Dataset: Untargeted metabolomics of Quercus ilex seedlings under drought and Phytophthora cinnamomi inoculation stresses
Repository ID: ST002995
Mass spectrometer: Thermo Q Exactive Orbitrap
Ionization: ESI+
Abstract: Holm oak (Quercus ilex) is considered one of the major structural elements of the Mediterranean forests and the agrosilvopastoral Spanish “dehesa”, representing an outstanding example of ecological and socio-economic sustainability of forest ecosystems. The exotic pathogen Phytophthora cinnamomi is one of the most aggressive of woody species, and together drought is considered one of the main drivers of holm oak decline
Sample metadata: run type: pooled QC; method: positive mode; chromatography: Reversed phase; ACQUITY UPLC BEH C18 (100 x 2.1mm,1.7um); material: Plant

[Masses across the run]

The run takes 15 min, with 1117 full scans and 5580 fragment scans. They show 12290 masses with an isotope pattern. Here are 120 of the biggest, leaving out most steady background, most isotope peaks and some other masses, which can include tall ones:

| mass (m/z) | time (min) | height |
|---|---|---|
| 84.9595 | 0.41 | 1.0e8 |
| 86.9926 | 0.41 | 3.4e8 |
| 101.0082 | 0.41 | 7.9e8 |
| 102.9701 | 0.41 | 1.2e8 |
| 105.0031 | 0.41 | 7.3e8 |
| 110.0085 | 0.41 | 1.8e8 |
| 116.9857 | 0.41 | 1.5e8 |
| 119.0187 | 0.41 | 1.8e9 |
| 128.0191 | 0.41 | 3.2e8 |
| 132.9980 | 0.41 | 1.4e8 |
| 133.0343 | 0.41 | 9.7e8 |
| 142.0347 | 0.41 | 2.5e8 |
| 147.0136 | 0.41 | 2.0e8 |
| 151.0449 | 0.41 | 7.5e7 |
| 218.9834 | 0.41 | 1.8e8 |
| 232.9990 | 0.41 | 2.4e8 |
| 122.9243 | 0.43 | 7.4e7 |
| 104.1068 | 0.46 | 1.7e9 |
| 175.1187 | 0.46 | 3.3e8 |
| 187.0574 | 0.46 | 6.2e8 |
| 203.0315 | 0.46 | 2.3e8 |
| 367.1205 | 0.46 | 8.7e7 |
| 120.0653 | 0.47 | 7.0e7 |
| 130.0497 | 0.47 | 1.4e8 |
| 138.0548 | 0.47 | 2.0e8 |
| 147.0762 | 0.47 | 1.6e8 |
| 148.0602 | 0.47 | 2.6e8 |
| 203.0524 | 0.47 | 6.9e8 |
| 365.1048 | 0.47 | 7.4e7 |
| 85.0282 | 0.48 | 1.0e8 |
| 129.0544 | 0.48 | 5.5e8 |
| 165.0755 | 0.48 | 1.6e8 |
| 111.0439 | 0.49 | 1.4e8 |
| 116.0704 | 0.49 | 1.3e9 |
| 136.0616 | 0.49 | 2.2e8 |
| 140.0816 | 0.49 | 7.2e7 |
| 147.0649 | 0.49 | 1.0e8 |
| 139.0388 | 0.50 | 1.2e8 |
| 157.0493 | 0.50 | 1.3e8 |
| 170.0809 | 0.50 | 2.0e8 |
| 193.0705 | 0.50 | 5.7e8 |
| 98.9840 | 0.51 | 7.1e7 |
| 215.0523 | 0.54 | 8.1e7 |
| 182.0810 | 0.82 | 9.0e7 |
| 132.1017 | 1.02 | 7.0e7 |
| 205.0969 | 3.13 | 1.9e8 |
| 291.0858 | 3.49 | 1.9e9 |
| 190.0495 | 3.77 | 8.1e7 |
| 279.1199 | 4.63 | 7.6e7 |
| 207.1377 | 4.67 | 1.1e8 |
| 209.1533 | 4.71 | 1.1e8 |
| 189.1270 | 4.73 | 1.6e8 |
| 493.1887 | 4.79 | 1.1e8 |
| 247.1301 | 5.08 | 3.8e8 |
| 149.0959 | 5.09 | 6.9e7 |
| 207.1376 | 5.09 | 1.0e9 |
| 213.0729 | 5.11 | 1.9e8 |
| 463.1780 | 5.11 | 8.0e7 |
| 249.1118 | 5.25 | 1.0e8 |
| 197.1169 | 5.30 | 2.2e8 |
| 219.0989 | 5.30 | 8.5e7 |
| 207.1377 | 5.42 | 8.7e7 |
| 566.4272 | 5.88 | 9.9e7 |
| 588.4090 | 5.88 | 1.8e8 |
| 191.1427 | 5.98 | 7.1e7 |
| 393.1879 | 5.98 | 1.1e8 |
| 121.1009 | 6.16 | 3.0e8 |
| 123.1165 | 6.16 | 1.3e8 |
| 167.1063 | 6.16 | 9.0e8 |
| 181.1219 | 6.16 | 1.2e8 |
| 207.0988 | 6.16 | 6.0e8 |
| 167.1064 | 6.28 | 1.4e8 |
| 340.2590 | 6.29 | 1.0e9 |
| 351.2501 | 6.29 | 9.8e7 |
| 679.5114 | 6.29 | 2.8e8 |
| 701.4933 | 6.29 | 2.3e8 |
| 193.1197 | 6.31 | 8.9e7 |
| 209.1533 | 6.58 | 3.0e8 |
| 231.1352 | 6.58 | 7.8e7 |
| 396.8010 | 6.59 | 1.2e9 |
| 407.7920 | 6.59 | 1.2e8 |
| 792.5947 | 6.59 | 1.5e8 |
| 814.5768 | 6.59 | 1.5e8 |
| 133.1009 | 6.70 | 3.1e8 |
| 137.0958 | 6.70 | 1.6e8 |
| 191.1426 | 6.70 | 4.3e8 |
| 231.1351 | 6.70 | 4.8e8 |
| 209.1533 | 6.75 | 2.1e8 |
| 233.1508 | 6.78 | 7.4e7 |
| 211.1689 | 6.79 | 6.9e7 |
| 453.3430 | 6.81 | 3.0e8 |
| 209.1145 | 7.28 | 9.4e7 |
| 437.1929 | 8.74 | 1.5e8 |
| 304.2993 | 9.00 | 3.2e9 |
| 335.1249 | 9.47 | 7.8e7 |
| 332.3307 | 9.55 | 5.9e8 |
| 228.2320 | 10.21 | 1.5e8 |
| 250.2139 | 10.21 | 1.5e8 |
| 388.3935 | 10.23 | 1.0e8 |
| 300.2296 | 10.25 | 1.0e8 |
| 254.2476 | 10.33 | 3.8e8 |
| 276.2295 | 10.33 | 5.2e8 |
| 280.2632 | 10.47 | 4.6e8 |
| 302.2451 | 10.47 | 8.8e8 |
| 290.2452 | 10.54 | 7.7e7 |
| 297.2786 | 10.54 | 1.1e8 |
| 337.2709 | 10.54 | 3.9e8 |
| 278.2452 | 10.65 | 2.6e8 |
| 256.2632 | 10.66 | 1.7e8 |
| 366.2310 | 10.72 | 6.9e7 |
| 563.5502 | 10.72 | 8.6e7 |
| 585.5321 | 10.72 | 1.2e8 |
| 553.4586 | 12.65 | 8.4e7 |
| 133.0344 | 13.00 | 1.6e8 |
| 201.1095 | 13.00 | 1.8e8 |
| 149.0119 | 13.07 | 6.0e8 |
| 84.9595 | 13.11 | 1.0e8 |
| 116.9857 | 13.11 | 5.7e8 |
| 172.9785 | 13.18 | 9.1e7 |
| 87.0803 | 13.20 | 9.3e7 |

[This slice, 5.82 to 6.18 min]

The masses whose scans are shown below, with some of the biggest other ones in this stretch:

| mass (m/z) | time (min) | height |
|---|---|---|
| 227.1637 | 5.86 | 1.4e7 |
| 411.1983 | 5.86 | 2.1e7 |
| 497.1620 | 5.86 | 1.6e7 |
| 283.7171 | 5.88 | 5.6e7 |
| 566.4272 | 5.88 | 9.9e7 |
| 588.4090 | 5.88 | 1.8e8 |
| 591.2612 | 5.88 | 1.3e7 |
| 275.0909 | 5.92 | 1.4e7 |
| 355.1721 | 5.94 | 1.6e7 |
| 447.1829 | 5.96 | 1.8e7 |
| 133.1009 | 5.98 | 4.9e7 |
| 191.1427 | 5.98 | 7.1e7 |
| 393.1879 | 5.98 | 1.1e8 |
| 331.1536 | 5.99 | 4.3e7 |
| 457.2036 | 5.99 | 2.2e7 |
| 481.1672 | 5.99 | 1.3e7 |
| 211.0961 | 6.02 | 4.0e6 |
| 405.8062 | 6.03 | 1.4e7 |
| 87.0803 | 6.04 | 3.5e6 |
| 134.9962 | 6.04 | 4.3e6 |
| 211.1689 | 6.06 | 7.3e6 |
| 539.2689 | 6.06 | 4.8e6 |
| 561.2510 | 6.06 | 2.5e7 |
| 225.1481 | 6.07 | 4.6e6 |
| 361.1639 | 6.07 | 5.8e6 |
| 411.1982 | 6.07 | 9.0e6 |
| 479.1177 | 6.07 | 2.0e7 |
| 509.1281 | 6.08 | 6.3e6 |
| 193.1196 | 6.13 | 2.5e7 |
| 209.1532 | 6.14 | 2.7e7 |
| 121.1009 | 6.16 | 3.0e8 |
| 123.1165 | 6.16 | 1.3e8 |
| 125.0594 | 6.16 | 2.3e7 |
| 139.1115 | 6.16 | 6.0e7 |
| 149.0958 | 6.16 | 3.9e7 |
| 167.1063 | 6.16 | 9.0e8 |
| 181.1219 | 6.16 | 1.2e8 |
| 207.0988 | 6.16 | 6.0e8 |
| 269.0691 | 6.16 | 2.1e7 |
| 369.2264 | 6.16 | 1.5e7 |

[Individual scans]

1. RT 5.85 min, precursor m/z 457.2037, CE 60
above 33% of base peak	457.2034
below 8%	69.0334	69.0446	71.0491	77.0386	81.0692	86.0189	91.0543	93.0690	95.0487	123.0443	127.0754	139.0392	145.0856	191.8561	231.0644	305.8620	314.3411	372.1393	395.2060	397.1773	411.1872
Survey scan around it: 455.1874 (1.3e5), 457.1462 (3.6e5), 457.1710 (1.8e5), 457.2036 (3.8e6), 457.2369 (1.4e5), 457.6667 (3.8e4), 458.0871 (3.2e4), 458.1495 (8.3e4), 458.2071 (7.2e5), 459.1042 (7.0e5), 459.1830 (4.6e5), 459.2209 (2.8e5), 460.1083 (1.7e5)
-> Ion formula probably C20H34NaO10+. This ion alone may not settle the call. Estimated probability 0.76.
Annotated peaks: 69.0334 C4H5O+; 71.0491 C4H7O+; 77.0386 C6H5+; 81.0692 C6H9+; 91.0543 C7H7+; 93.0690 C7H9+; 95.0487 C6H7O+; 123.0443 C7H7O2+; 127.0754 C7H11O2+; 139.0392 C7H7O3+; 145.0856 C7H13O3+; 231.0644 C13H11O4+; 457.2034 C20H34NaO10+ (precursor)

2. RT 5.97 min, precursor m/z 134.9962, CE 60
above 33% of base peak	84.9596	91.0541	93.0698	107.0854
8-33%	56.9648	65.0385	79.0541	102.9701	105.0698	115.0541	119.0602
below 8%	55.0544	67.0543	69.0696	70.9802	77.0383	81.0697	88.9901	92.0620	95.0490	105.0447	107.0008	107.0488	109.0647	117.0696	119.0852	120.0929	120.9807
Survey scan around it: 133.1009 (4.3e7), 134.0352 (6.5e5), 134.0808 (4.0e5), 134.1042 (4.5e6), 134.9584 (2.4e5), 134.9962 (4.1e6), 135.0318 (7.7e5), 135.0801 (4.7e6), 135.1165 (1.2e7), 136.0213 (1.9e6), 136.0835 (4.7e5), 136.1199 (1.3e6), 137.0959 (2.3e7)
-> Reads as inorganic or metal-containing ion. This scan alone may not settle the call. Estimated probability 0.78. The spectrum may be mixed.

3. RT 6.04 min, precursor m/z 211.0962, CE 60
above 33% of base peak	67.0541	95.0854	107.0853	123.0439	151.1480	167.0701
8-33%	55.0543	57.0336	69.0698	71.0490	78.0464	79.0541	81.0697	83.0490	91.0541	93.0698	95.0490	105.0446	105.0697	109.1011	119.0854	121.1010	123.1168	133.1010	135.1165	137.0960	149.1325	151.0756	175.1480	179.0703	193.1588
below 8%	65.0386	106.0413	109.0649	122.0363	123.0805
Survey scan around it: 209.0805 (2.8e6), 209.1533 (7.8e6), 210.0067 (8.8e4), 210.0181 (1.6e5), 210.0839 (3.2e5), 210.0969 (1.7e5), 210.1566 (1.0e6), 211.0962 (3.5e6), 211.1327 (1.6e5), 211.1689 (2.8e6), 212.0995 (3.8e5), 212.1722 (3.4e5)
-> Composition C11H15O4+; not identified further. Estimated probability 1.00.
Annotated peaks: 55.0543 C4H7+; 57.0336 C3H5O+; 65.0386 C5H5+; 67.0541 C5H7+; 69.0698 C5H9+; 71.0490 C4H7O+; 78.0464 C6H6+•; 79.0541 C6H7+; 81.0697 C6H9+; 83.0490 C5H7O+; 91.0541 C7H7+; 93.0698 C7H9+; 95.0490 C6H7O+; 95.0854 C7H11+; 105.0697 C8H9+; 107.0853 C8H11+; 109.0649 C7H9O+; 109.1011 C8H13+; 119.0854 C9H11+; 121.1010 C9H13+; 123.0439 C7H7O2+; 123.0805 C8H11O+; 123.1168 C9H15+; 133.1010 C10H13+; 137.0960 C9H13O+; 151.0756 C9H11O2+; 167.0701 C9H11O3+; 179.0703 C10H11O3+

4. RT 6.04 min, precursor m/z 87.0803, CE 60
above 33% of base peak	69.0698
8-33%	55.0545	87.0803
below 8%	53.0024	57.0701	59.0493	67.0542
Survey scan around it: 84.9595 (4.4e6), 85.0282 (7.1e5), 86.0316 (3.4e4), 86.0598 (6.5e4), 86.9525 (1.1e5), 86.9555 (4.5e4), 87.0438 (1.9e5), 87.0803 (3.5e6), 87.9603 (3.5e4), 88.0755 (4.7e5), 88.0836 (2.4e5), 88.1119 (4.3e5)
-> Ion C5H11O+, likely [M+H]+ of C5H10O; structure open. Estimated probability 0.99.
Annotated peaks: 55.0545 C4H7+; 59.0493 C3H7O+; 69.0698 C5H9+; 87.0803 C5H11O+ (precursor)
Possible structures for C5H10O [M+H]+ (probability): Cyclopentanol, OC1CCCC1 0.25; 2-Methyltetrahydrofuran, CC1CCCO1 0.05; Isoprenol, C=C(C)CCO 0.04; Tetrahydropyran, C1CCOCC1 0.03; other 0.63

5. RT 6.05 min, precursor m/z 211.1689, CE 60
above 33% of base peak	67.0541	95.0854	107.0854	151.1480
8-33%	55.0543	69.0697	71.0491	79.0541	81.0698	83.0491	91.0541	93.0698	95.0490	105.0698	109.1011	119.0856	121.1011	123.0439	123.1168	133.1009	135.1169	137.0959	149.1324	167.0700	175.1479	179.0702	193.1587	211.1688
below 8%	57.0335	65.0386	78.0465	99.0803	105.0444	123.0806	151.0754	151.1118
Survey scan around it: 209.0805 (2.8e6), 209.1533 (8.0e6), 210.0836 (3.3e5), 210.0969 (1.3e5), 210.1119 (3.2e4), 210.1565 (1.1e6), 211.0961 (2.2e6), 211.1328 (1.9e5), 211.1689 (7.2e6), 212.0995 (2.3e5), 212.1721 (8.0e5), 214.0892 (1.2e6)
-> Composition C13H23O2+; not identified further. Estimated probability 1.00.
Annotated peaks: 55.0543 C4H7+; 57.0335 C3H5O+; 65.0386 C5H5+; 67.0541 C5H7+; 69.0697 C5H9+; 71.0491 C4H7O+; 79.0541 C6H7+; 81.0698 C6H9+; 83.0491 C5H7O+; 91.0541 C7H7+; 93.0698 C7H9+; 95.0490 C6H7O+; 95.0854 C7H11+; 105.0698 C8H9+; 107.0854 C8H11+; 109.1011 C8H13+; 121.1011 C9H13+; 123.0806 C8H11O+; 123.1168 C9H15+; 133.1009 C10H13+; 135.1169 C10H15+; 137.0959 C9H13O+; 149.1324 C11H17+; 151.1118 C10H15O+; 151.1480 C11H19+; 175.1479 C13H19+; 193.1587 C13H21O+; 211.1688 C13H23O2+ (precursor)

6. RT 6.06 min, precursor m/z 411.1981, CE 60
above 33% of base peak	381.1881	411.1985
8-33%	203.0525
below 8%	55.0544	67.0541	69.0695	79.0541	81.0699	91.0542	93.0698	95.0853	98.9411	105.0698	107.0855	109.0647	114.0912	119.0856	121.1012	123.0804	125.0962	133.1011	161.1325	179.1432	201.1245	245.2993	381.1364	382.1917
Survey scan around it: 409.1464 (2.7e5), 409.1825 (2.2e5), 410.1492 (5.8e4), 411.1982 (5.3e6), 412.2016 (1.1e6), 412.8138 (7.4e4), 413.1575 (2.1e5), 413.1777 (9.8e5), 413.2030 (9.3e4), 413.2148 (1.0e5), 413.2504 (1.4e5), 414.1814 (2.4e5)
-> Ion C19H32NaO8+, likely [M+Na]+ of C19H32O8; structure open. Estimated probability 0.95.
Annotated peaks: 121.1012 C9H13+; 179.1432 C12H19O+; 203.0525 C6H12NaO6+; 381.1881 C18H30NaO7+; 411.1985 C19H32NaO8+ (precursor)

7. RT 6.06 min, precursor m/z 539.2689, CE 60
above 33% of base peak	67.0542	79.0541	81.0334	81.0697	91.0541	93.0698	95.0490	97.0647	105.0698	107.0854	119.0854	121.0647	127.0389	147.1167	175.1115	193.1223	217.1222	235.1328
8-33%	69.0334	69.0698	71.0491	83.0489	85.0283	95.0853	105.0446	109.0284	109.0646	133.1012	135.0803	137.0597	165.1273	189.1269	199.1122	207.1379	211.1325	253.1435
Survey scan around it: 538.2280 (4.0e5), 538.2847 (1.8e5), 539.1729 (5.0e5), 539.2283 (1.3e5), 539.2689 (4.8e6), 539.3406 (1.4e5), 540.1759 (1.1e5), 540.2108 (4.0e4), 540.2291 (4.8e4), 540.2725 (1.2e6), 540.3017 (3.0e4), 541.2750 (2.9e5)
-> Ion formula probably C24H43O13+. Estimated probability 0.53.
Annotated peaks: 67.0542 C5H7+; 69.0334 C4H5O+; 69.0698 C5H9+; 71.0491 C4H7O+; 79.0541 C6H7+; 81.0334 C5H5O+; 81.0697 C6H9+; 83.0489 C5H7O+; 85.0283 C4H5O2+; 91.0541 C7H7+; 93.0698 C7H9+; 95.0490 C6H7O+; 95.0853 C7H11+; 97.0647 C6H9O+; 105.0698 C8H9+; 107.0854 C8H11+; 109.0284 C6H5O2+; 109.0646 C7H9O+; 119.0854 C9H11+; 121.0647 C8H9O+; 127.0389 C6H7O3+; 133.1012 C10H13+; 135.0803 C9H11O+; 137.0597 C8H9O2+; 147.1167 C11H15+; 165.1273 C11H17O+; 175.1115 C12H15O+; 189.1269 C13H17O+; 193.1223 C12H17O2+; 199.1122 C14H15O+; 207.1379 C13H19O2+; 211.1325 C12H19O3+; 217.1222 C14H17O2+; 235.1328 C14H19O3+; 253.1435 C14H21O4+

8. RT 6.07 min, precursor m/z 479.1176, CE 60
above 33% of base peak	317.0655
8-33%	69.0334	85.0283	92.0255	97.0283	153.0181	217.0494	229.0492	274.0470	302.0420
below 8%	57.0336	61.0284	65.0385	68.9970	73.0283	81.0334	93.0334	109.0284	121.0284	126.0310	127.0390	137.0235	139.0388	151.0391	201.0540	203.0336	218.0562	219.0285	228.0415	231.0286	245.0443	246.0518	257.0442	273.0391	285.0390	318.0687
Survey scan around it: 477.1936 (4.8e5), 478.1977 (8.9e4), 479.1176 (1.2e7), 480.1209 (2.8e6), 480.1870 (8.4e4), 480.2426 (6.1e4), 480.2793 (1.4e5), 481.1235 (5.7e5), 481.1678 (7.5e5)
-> Neutral formula C22H22O12 ([M+H]+); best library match Isorhamnetin-3-O-glucoside, SMILES COc1cc(-c2oc3cc(O)cc(O)c3c(=O)c2OC2OC(CO)C(O)C(O)C2O)ccc1O. A positional isomer or stereoisomer could give the same spectrum.
Annotated peaks: 57.0336 C3H5O+; 61.0284 C2H5O2+; 65.0385 C5H5+; 68.9970 C3HO2+; 69.0334 C4H5O+; 73.0283 C3H5O2+; 81.0334 C5H5O+; 85.0283 C4H5O2+; 93.0334 C6H5O+; 97.0283 C5H5O2+; 109.0284 C6H5O2+; 121.0284 C7H5O2+; 127.0390 C6H7O3+; 137.0235 C7H5O3+; 139.0388 C7H7O3+; 151.0391 C8H7O3+; 153.0181 C7H5O4+; 201.0540 C12H9O3+; 203.0336 C11H7O4+; 217.0494 C12H9O4+; 219.0285 C11H7O5+; 229.0492 C13H9O4+; 231.0286 C12H7O5+; 245.0443 C13H9O5+; 257.0442 C14H9O5+; 273.0391 C14H9O6+; 285.0390 C15H9O6+; 302.0420 C15H10O7+•; 317.0655 C16H13O7+

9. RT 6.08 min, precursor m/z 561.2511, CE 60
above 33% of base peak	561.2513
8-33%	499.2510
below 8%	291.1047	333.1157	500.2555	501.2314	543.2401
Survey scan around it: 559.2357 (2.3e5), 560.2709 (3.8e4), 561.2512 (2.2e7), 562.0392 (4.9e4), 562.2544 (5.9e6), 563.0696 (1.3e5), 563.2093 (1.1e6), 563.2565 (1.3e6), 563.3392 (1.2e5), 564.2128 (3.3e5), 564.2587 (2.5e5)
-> Ion C24H42NaO13+, likely [M+Na]+ of C24H42O13; structure open. Estimated probability 0.98.
Annotated peaks: 333.1157 C12H22NaO9+; 499.2510 C23H40NaO10+; 543.2401 C24H40NaO12+; 561.2513 C24H42NaO13+ (precursor)

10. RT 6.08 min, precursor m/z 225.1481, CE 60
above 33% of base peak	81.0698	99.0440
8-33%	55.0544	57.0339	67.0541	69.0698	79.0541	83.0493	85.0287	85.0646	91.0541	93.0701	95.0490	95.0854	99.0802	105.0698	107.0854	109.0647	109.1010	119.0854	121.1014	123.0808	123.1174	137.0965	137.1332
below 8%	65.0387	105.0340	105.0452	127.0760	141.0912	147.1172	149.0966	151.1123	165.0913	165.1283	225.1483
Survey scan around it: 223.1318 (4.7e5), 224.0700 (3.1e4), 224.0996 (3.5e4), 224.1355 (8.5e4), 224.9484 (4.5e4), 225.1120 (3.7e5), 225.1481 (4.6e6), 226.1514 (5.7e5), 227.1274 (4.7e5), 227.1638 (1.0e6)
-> Composition C13H21O3+; not identified further. Estimated probability 1.00.
Annotated peaks: 55.0544 C4H7+; 57.0339 C3H5O+; 65.0387 C5H5+; 67.0541 C5H7+; 69.0698 C5H9+; 79.0541 C6H7+; 81.0698 C6H9+; 83.0493 C5H7O+; 85.0287 C4H5O2+; 85.0646 C5H9O+; 91.0541 C7H7+; 93.0701 C7H9+; 95.0490 C6H7O+; 95.0854 C7H11+; 99.0440 C5H7O2+; 99.0802 C6H11O+; 105.0340 C7H5O+; 105.0698 C8H9+; 107.0854 C8H11+; 109.0647 C7H9O+; 109.1010 C8H13+; 119.0854 C9H11+; 121.1014 C9H13+; 123.0808 C8H11O+; 123.1174 C9H15+; 127.0760 C7H11O2+; 137.0965 C9H13O+; 137.1332 C10H17+; 141.0912 C8H13O2+; 147.1172 C11H15+; 149.0966 C10H13O+; 151.1123 C10H15O+; 165.0913 C10H13O2+; 225.1483 C13H21O3+ (precursor)

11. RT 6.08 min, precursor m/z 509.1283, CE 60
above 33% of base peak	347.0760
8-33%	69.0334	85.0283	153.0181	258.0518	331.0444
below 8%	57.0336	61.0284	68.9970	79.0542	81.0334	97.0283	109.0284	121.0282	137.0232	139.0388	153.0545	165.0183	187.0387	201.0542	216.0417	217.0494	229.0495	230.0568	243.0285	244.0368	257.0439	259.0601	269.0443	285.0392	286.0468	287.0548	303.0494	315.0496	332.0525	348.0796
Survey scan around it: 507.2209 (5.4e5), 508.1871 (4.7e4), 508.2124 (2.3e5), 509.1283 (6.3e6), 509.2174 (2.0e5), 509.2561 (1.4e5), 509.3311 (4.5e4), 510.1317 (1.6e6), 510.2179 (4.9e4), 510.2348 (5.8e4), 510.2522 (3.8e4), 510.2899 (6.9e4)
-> Ion C23H25O13+, likely [M+H]+ of C23H24O13; structure open. Estimated probability 0.97. Class: Flavonoids.
Annotated peaks: 68.9970 C3HO2+; 69.0334 C4H5O+; 81.0334 C5H5O+; 85.0283 C4H5O2+; 97.0283 C5H5O2+; 121.0282 C7H5O2+; 137.0232 C7H5O3+; 139.0388 C7H7O3+; 153.0181 C7H5O4+; 165.0183 C8H5O4+; 229.0495 C13H9O4+; 257.0439 C14H9O5+; 287.0548 C15H11O6+; 303.0494 C15H11O7+; 331.0444 C16H11O8+; 347.0760 C17H15O8+

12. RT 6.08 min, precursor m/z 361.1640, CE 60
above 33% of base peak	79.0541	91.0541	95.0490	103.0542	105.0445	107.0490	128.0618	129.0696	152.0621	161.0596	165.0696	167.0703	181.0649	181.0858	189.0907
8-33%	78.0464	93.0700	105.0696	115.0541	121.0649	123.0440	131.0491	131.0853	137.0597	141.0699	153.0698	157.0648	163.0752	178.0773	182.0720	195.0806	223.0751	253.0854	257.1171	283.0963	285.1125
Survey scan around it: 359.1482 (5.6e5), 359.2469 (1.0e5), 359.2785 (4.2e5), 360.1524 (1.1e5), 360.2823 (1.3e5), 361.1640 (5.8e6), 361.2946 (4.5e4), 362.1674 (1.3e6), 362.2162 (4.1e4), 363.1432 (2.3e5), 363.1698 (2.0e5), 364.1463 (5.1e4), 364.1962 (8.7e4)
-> Composition C20H25O6+; not identified further. Estimated probability 1.00.
Annotated peaks: 78.0464 C6H6+•; 79.0541 C6H7+; 91.0541 C7H7+; 93.0700 C7H9+; 95.0490 C6H7O+; 103.0542 C8H7+; 105.0696 C8H9+; 107.0490 C7H7O+; 115.0541 C9H7+; 121.0649 C8H9O+; 123.0440 C7H7O2+; 128.0618 C10H8+•; 129.0696 C10H9+; 131.0491 C9H7O+; 131.0853 C10H11+; 137.0597 C8H9O2+; 141.0699 C11H9+; 152.0621 C12H8+•; 153.0698 C12H9+; 157.0648 C11H9O+; 161.0596 C10H9O2+; 163.0752 C10H11O2+; 165.0696 C13H9+; 167.0703 C9H11O3+; 178.0773 C14H10+•; 181.0649 C13H9O+; 181.0858 C10H13O3+; 182.0720 C13H10O+•; 189.0907 C12H13O2+; 195.0806 C14H11O+; 257.1171 C16H17O3+; 283.0963 C17H15O4+; 285.1125 C17H17O4+

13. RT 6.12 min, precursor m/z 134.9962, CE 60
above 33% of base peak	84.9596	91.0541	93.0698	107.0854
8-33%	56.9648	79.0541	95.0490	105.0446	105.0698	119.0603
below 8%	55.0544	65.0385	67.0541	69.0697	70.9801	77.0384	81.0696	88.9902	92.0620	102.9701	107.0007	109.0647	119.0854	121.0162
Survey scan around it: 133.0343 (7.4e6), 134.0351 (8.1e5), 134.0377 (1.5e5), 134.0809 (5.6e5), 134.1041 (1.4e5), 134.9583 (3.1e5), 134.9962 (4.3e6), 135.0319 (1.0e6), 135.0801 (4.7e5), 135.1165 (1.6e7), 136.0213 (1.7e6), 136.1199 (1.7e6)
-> Reads as calcium adduct ion (CaC2H7O4+). This scan alone may not settle the call. Estimated probability 0.76. The spectrum may be mixed.

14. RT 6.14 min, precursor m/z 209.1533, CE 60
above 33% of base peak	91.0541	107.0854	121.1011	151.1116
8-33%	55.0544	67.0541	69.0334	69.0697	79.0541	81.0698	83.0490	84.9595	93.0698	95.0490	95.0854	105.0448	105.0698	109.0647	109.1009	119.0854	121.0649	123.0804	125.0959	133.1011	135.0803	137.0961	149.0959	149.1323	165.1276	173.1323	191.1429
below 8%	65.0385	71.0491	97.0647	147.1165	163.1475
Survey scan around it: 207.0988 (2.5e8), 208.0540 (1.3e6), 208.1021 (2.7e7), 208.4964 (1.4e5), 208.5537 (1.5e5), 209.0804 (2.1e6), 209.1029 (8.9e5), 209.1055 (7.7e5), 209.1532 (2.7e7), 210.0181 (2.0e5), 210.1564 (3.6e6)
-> Composition C13H21O2+; not identified further. Estimated probability 1.00.
Annotated peaks: 55.0544 C4H7+; 65.0385 C5H5+; 67.0541 C5H7+; 69.0334 C4H5O+; 69.0697 C5H9+; 71.0491 C4H7O+; 79.0541 C6H7+; 81.0698 C6H9+; 83.0490 C5H7O+; 91.0541 C7H7+; 93.0698 C7H9+; 95.0490 C6H7O+; 95.0854 C7H11+; 97.0647 C6H9O+; 105.0698 C8H9+; 107.0854 C8H11+; 109.0647 C7H9O+; 109.1009 C8H13+; 119.0854 C9H11+; 121.0649 C8H9O+; 121.1011 C9H13+; 123.0804 C8H11O+; 125.0959 C8H13O+; 133.1011 C10H13+; 135.0803 C9H11O+; 137.0961 C9H13O+; 147.1165 C11H15+; 149.0959 C10H13O+; 149.1323 C11H17+; 151.1116 C10H15O+; 163.1475 C12H19+; 165.1276 C11H17O+; 173.1323 C13H17+; 191.1429 C13H19O+

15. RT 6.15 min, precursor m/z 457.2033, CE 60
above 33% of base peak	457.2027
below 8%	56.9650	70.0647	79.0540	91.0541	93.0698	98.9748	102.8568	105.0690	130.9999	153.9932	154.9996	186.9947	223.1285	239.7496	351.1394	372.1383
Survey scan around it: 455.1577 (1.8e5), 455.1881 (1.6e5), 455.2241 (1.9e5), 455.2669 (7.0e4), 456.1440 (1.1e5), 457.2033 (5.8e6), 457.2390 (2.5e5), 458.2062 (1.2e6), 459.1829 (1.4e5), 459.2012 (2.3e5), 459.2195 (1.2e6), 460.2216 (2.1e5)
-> Small ions: 93.0698 C7H9+, 91.0541 C7H7+, 79.0540 C6H7+, 70.0647 C4H8N+. Commonly read as 91.0541 (benzyl or tropylium), 70.0647 (proline immonium), though other structures fit.

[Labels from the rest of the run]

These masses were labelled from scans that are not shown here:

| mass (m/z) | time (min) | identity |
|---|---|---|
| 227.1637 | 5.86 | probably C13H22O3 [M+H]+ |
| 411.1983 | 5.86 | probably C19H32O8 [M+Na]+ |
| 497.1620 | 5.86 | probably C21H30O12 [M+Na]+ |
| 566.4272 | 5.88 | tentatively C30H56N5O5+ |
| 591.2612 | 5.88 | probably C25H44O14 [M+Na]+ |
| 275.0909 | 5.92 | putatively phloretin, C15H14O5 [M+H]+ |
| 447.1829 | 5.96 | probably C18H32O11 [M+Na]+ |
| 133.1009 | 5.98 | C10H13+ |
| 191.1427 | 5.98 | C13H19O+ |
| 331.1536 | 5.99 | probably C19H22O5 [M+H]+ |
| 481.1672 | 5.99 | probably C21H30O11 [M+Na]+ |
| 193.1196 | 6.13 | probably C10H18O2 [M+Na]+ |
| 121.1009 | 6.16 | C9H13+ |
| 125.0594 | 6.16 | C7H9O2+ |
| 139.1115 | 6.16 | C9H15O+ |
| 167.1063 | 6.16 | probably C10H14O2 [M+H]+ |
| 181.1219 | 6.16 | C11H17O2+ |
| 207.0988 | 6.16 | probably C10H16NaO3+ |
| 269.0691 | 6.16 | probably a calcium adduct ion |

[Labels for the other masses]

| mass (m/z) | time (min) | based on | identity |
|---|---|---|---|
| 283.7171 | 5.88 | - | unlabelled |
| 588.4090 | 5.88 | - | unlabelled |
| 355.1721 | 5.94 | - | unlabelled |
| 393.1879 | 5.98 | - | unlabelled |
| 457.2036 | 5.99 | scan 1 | tentatively C20H34NaO10+ |
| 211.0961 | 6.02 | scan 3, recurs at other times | C11H15O4+ (perhaps background, or a peak's tail) |
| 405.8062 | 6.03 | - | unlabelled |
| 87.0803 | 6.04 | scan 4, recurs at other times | probably C5H10O [M+H]+ (perhaps background, or a peak's tail) |
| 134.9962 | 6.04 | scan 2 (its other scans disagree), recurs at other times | probably an inorganic or metal-containing ion (perhaps background, or a peak's tail) |
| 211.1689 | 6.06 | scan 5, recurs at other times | C13H23O2+ (perhaps background, or a peak's tail) |
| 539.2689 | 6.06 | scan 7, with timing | probably [M+H]+ of the molecule that gives 561.2510 (C24H42O13), in a PEG-type series, so probably a contaminant |
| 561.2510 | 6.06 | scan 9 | probably C24H42O13 [M+Na]+, in a PEG-type series, so probably a contaminant |
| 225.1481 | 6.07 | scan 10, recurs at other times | C13H21O3+ (perhaps background, or a peak's tail) |
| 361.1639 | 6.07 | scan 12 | C20H25O6+ |
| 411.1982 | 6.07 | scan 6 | probably C19H32O8 [M+Na]+ |
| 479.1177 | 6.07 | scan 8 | putatively Isorhamnetin-3-O-glucoside or an isomer, C22H22O12 [M+H]+ |
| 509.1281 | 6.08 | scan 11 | probably C23H24O13 [M+H]+ |
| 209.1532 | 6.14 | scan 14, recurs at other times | C13H21O2+ (perhaps background, or a peak's tail) |
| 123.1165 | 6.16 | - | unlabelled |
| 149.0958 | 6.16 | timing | probably [M+H-H2O]+ of the molecule that gives 167.1063 (C10H14O2) |
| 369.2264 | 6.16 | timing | probably [2M+H]+ of the molecule that gives 207.0988 (C10H16O3) |

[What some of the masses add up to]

- At 6.06 min, 2 masses probably come from one molecule, C24H42O13, in a PEG-type series, so probably a contaminant: 561.2510 [M+Na]+ and 539.2689 [M+H]+.
- At 6.16 min, 2 masses probably come from one molecule, C10H14O2: 167.1063 [M+H]+ and 149.0958 [M+H-H2O]+.
- At 6.16 min, 2 masses probably come from one molecule, C10H16O3: 207.0988 [M+Na]+ and 369.2264 [2M+H]+.